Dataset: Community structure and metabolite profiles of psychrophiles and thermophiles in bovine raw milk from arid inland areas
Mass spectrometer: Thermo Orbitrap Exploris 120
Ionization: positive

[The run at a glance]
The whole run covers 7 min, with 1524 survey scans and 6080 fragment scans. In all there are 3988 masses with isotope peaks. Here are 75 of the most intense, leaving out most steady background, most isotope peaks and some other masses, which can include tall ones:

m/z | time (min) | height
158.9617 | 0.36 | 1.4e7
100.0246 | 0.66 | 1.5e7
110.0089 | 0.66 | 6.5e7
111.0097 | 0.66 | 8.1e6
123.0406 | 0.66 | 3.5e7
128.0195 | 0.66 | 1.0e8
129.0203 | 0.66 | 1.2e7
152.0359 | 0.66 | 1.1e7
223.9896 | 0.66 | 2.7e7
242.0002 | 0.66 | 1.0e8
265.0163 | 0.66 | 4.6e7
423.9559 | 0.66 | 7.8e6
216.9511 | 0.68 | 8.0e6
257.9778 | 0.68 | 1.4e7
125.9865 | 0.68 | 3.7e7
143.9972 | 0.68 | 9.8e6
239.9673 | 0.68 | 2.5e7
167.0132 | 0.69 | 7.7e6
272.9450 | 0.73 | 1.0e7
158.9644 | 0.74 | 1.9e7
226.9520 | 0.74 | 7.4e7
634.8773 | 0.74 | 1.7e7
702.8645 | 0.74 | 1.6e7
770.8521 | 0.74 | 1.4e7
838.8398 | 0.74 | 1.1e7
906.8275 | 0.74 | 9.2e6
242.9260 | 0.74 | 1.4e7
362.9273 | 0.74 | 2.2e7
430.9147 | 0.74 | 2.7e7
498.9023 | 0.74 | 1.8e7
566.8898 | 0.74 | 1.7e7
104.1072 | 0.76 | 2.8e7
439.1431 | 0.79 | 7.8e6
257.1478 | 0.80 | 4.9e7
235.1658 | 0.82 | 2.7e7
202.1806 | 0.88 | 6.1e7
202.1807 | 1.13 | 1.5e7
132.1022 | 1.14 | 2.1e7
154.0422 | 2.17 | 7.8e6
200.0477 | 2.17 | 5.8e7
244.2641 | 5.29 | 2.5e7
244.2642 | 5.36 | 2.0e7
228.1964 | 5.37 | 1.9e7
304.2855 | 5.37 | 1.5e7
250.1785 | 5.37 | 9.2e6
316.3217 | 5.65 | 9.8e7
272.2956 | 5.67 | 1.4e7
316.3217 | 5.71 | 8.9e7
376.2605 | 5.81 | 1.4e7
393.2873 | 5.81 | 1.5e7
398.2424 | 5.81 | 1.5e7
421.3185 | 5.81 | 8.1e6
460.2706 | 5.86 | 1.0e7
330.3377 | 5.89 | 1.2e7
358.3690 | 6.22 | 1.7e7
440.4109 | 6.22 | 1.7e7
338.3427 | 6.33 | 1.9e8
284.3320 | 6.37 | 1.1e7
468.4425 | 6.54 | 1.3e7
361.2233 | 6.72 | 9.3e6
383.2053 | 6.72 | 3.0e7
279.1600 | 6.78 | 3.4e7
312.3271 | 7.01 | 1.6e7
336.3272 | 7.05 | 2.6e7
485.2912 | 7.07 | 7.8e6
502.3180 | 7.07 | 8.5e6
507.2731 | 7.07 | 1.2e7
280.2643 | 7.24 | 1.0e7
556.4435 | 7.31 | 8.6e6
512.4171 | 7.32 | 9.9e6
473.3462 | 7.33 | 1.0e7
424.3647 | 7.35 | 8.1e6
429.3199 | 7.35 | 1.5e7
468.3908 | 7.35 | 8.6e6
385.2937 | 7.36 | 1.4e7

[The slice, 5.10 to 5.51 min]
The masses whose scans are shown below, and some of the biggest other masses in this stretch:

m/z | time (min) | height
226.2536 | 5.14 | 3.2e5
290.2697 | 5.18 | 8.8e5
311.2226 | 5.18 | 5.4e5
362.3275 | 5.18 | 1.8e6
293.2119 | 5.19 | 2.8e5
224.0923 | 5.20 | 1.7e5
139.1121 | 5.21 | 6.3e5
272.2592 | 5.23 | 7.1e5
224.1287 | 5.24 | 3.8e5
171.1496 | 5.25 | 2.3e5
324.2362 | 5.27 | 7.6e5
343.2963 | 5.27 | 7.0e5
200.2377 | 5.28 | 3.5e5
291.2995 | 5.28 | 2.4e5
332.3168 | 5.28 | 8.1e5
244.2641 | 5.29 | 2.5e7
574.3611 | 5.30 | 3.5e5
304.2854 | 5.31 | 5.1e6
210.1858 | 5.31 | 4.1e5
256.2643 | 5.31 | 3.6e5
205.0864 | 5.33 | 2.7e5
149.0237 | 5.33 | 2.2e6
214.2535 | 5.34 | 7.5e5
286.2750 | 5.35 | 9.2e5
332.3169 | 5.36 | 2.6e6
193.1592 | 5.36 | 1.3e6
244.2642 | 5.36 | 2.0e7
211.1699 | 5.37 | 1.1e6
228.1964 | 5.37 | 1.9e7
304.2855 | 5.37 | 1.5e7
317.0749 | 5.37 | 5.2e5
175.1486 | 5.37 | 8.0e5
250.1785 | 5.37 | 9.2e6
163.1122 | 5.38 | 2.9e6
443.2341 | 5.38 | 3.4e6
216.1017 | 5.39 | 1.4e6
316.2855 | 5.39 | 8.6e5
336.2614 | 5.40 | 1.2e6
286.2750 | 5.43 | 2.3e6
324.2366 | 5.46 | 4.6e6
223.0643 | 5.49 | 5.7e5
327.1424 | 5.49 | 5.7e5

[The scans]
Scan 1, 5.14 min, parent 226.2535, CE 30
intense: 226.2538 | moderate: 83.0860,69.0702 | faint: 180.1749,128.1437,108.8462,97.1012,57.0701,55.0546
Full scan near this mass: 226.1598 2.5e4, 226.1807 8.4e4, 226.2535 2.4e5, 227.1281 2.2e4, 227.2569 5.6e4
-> Likely formula C15H31N ([M+H]+, ion C15H32N+).
Assigned peaks: 55.0546: C4H7+ | 57.0701: C4H9+ | 69.0702: C5H9+ | 83.0860: C6H11+ | 97.1012: C7H13+ | 128.1437: C8H18N+ loss of C7H14 | 226.2538: C15H32N+ (precursor)
Structure candidates for C15H31N [M+H]+, most likely first: 0.28 2-methyl-6-nonylpiperidine, CCCCCCCCCC1CCCC(C)N1 | 0.09 Pyrrolidine, 2-butyl-5-heptyl-, (2R,5R)-rel-, CCCCCCCC1CCC(CCCC)N1 | 0.04 2,6-dipentylpiperidine, CCCCCC1CCCC(CCCCC)N1 | 0.04 2-hexyl-5-pentylpyrrolidine, CCCCCCC1CCC(CCCCC)N1 | 0.55 none of these

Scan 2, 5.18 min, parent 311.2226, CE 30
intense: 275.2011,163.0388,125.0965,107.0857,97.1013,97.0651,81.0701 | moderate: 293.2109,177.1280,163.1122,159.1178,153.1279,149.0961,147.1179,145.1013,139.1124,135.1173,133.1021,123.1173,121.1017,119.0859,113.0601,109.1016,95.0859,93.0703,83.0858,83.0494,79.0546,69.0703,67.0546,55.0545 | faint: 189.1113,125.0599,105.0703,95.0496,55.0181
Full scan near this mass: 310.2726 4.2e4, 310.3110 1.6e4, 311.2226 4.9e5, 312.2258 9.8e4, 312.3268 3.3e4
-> Composition C18H31O4+; not identified further. Likely class: Fatty Acyls.
Assigned peaks: 55.0181: C3H3O+ | 55.0545: C4H7+ | 67.0546: C5H7+ | 69.0703: C5H9+ | 79.0546: C6H7+ | 81.0701: C6H9+ | 83.0494: C5H7O+ | 83.0858: C6H11+ | 93.0703: C7H9+ | 95.0496: C6H7O+ | 95.0859: C7H11+ | 97.0651: C6H9O+ | 97.1013: C7H13+ | 105.0703: C8H9+ | 107.0857: C8H11+ | 109.1016: C8H13+ | 113.0601: C6H9O2+ | 119.0859: C9H11+ | 121.1017: C9H13+ | 123.1173: C9H15+ | 125.0599: C7H9O2+ | 125.0965: C8H13O+ | 133.1021: C10H13+ | 135.1173: C10H15+ | 139.1124: C9H15O+ | 145.1013: C11H13+ | 147.1179: C11H15+ | 149.0961: C10H13O+ | 153.1279: C10H17O+ | 159.1178: C12H15+ | 163.1122: C11H15O+ | 177.1280: C12H17O+ | 275.2011: C18H27O2+ loss of 2 H2O | 293.2109: C18H29O3+ loss of H2O

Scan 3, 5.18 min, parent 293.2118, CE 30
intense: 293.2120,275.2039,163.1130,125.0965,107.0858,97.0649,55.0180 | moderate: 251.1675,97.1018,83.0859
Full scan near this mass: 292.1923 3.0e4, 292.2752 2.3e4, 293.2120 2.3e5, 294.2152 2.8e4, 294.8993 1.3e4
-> Best ion formula, uncertain: C18H29O3+.
Assigned peaks: 55.0180: C3H3O+ | 83.0859: C6H11+ | 97.0649: C6H9O+ | 97.1018: C7H13+ | 107.0858: C8H11+ | 125.0965: C8H13O+ | 163.1130: C11H15O+ | 293.2120: C18H29O3+ (precursor)

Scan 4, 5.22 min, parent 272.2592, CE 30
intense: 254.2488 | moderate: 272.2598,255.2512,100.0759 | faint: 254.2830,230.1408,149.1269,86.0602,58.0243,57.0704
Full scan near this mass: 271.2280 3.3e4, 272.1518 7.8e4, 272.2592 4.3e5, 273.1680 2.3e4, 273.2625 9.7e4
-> Composition C16H34NO2+; not identified further. May be an in-source fragment.
Assigned peaks: 86.0602: C4H8NO+ | 100.0759: C5H10NO+ | 254.2488: C16H32NO+ loss of H2O | 272.2598: C16H34NO2+ (precursor)

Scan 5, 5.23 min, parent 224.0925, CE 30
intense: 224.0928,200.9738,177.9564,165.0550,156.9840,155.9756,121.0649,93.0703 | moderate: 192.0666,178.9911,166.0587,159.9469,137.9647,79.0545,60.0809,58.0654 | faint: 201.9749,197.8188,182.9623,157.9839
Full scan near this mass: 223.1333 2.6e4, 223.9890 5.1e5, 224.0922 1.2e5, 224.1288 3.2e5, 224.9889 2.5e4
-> Best ion formula, uncertain: C11H14NO4+. The spectrum may be mixed.

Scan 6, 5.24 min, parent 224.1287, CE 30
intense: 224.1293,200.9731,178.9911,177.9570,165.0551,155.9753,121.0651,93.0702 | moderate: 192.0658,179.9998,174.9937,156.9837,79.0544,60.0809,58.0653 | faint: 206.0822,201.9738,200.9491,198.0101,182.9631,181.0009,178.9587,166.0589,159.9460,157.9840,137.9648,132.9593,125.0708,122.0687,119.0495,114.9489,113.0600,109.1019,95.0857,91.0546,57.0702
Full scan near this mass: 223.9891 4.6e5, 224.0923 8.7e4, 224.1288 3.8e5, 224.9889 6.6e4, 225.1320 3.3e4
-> Best ion formula, uncertain: C12H18NO3+. The spectrum may be mixed.
Assigned peaks: 58.0653: C3H8N+ | 60.0809: C3H10N+ | 79.0544: C6H7+ | 93.0702: C7H9+ | 119.0495: C8H7O+ | 121.0651: C8H9O+ | 165.0551: C9H9O3+ loss of C3H9N | 224.1293: C12H18NO3+ (precursor)

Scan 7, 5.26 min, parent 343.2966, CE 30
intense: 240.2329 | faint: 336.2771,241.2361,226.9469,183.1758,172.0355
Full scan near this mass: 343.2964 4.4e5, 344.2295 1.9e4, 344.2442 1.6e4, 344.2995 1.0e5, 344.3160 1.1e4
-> Composition C19H39N2O3+; not identified further. Likely class: Carboxylic acids and derivatives.
Assigned peaks: 240.2329: C15H30NO+

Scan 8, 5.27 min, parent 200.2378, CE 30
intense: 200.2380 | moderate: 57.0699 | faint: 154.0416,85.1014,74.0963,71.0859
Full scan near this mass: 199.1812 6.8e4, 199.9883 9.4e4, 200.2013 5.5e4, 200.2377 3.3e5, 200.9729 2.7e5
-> Composition C13H30N+; not identified further. Likely class: Organonitrogen compounds.
Assigned peaks: 57.0699: C4H9+ | 71.0859: C5H11+ | 74.0963: C4H12N+ | 85.1014: C6H13+ | 200.2380: C13H30N+ (precursor)

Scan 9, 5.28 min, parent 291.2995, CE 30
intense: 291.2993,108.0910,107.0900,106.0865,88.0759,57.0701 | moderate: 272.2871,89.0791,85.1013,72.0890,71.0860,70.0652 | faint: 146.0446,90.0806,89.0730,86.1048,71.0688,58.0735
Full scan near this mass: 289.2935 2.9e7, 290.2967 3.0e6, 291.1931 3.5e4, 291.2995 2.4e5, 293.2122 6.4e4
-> Small ions: 106.0865 C4H12NO2+, 88.0759 C4H10NO+, 85.1013 C6H13+, 71.0860 C5H11+, 70.0652 C4H8N+, 57.0701 C4H9+. Often a marker: 70.0652 (proline immonium); isomers are possible.

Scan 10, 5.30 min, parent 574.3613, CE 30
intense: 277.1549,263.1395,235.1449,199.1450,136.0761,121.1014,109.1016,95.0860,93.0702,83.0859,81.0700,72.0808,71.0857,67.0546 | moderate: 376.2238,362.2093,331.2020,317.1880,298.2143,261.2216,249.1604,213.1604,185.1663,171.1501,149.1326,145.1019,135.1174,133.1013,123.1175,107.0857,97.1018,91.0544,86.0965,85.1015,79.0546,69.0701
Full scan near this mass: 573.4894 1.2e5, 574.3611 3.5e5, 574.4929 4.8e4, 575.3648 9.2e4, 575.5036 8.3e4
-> Likely formula C30H47N5O6 ([M+H]+, ion C30H48N5O6+). This spectrum alone may not be enough to confirm it.
Assigned peaks: 67.0546: C5H7+ | 69.0701: C5H9+ | 71.0857: C5H11+ | 72.0808: C4H10N+ | 79.0546: C6H7+ | 81.0700: C6H9+ | 83.0859: C6H11+ | 85.1015: C6H13+ | 86.0965: C5H12N+ | 91.0544: C7H7+ | 93.0702: C7H9+ | 95.0860: C7H11+ | 97.1018: C7H13+ | 107.0857: C8H11+ | 109.1016: C8H13+ | 121.1014: C9H13+ | 123.1175: C9H15+ | 133.1013: C10H13+ | 135.1174: C10H15+ | 136.0761: C8H10NO+ | 145.1019: C11H13+ | 149.1326: C11H17+ | 171.1501: C9H19N2O+ | 185.1663: C10H21N2O+ | 199.1450: C10H19N2O2+ | 213.1604: C11H21N2O2+ | 235.1449: C13H19N2O2+ | 249.1604: C14H21N2O2+ | 261.2216: C18H29O+ | 263.1395: C14H19N2O3+ | 277.1549: C15H21N2O3+ | 331.2020: C19H27N2O3+ | 362.2093: C19H28N3O4+ | 376.2238: C20H30N3O4+

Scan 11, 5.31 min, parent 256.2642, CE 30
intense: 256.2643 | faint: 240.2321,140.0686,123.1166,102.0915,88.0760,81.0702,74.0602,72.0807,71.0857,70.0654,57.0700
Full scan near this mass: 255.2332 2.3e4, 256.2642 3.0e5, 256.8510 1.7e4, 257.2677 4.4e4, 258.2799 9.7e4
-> Composition C16H34NO+; not identified further. Likely class: Fatty Acyls.
Assigned peaks: 57.0700: C4H9+ | 70.0654: C4H8N+ | 71.0857: C5H11+ | 72.0807: C4H10N+ | 74.0602: C3H8NO+ | 81.0702: C6H9+ | 88.0760: C4H10NO+ | 102.0915: C5H12NO+ | 123.1166: C9H15+ | 240.2321: C15H30NO+ loss of CH4 | 256.2643: C16H34NO+ (precursor)

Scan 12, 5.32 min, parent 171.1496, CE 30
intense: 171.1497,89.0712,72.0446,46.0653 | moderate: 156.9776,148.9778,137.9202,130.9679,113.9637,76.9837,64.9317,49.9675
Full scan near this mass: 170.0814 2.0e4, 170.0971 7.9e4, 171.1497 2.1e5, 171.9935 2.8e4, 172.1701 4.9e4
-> Likely formula C9H18N2O ([M+H]+, ion C9H19N2O+). A better scan would help confirm this.
Assigned peaks: 46.0653: C2H8N+ | 72.0446: C3H6NO+ loss of C6H13N | 89.0712: C3H9N2O+ loss of C6H10 | 171.1497: C9H19N2O+ (precursor)
Structure candidates for C9H18N2O [M+H]+, most likely first: 0.14 1-Cyclohexyl-3-ethylurea, CCNC(=O)NC1CCCCC1 | 0.04 3-Cyclohexyl-1,1-dimethylurea, CN(C)C(=O)NC1CCCCC1 | 0.82 none of these

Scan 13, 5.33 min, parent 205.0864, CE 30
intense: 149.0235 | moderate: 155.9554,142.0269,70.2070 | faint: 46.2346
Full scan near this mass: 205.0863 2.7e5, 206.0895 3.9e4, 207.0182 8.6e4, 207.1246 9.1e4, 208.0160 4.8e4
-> Composition C12H13O3+; not identified further.
Assigned peaks: 149.0235: C8H5O3+ loss of C4H8
Structure candidates for C12H14O4 [M+H-H2O]+, most likely first: 0.11 Monobutyl phthalate, CCCCOC(=O)c1ccccc1C(=O)O | 0.89 none of these

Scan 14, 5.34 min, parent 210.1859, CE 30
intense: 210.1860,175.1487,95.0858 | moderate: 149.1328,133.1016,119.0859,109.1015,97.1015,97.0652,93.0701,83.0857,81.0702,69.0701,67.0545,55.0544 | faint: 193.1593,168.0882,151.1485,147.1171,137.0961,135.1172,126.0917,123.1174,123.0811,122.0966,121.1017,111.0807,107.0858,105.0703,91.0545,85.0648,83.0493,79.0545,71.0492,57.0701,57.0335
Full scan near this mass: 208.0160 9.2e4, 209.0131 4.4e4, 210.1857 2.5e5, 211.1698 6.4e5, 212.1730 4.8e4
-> Composition C13H24NO+; not identified further.
Assigned peaks: 55.0544: C4H7+ | 57.0335: C3H5O+ | 57.0701: C4H9+ | 67.0545: C5H7+ | 69.0701: C5H9+ | 71.0492: C4H7O+ | 79.0545: C6H7+ | 81.0702: C6H9+ | 83.0493: C5H7O+ | 83.0857: C6H11+ | 85.0648: C5H9O+ | 91.0545: C7H7+ | 93.0701: C7H9+ | 95.0858: C7H11+ | 97.0652: C6H9O+ | 97.1015: C7H13+ | 105.0703: C8H9+ | 107.0858: C8H11+ | 109.1015: C8H13+ | 111.0807: C7H11O+ loss of C6H13N | 121.1017: C9H13+ loss of C4H11NO | 122.0966: C8H12N+ loss of C5H12O | 123.0811: C8H11O+ loss of C5H13N | 123.1174: C9H15+ loss of C4H9NO | 126.0917: C7H12NO+ loss of C6H12 | 133.1016: C10H13+ | 135.1172: C10H15+ loss of C3H9NO | 137.0961: C9H13O+ loss of C4H11N | 147.1171: C11H15+ | 149.1328: C11H17+ loss of C2H7NO | 151.1485: C11H19+ loss of C2H5NO | 175.1487: C13H19+ loss of H2O + NH3 | 193.1593: C13H21O+ loss of NH3 | 210.1860: C13H24NO+ (precursor)

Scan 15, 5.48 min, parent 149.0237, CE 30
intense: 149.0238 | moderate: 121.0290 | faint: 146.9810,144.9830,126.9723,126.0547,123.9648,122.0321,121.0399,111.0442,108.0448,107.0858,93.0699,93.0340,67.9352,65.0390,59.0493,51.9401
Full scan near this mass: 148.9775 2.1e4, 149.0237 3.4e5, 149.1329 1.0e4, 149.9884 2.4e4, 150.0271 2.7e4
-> Composition C8H5O3+; not identified further.

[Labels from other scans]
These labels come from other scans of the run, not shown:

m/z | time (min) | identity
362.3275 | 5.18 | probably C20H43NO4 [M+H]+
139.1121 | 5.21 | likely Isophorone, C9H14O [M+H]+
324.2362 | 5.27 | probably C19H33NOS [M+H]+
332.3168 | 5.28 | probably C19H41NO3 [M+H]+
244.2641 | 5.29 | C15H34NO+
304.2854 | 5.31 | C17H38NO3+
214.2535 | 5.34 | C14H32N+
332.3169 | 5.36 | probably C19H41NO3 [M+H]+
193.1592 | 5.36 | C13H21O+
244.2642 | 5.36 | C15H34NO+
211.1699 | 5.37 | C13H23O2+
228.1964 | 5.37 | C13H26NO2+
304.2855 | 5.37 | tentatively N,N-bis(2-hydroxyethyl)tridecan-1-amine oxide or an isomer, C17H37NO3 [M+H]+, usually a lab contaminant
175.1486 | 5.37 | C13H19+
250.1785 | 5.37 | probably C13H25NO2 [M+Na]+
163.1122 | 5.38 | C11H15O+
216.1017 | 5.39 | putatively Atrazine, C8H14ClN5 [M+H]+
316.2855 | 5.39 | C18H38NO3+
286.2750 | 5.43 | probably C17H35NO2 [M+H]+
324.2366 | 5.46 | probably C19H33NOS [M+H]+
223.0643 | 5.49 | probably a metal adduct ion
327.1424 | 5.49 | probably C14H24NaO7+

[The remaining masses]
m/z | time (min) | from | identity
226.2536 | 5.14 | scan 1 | probably C15H31N [M+H]+
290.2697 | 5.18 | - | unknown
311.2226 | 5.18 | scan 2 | C18H31O4+
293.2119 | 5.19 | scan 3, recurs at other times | tentatively C18H29O3+ (perhaps background, or a peak's tail)
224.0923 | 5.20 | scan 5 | tentatively C11H14NO4+ (the spectrum may be mixed)
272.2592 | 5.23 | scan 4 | C16H34NO2+
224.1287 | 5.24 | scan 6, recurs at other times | tentatively C12H18NO3+ (the spectrum may be mixed) (perhaps background, or a peak's tail)
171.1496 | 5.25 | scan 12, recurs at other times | probably C9H18N2O [M+H]+ (perhaps background, or a peak's tail)
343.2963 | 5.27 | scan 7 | C19H39N2O3+
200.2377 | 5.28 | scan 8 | C13H30N+
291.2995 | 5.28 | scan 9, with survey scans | probably an isotope peak of 288.2903
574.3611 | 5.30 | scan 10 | probably C30H47N5O6 [M+H]+
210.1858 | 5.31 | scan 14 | C13H24NO+
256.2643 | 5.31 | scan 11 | C16H34NO+
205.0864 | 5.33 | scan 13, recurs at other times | C12H13O3+ (perhaps background, or a peak's tail)
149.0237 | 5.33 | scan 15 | probably C8H5O3+
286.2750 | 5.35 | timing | probably [M+H-H2O]+ of the molecule that gives 304.2855 (C17H37NO3), usually a lab contaminant
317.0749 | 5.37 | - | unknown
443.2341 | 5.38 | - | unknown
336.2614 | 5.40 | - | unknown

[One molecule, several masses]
- At 5.37 min, 2 masses probably come from one molecule, tentatively N,N-bis(2-hydroxyethyl)tridecan-1-amine oxide or an isomer (C17H37NO3), usually a lab contaminant: 304.2855 [M+H]+ and 286.2750 [M+H-H2O]+.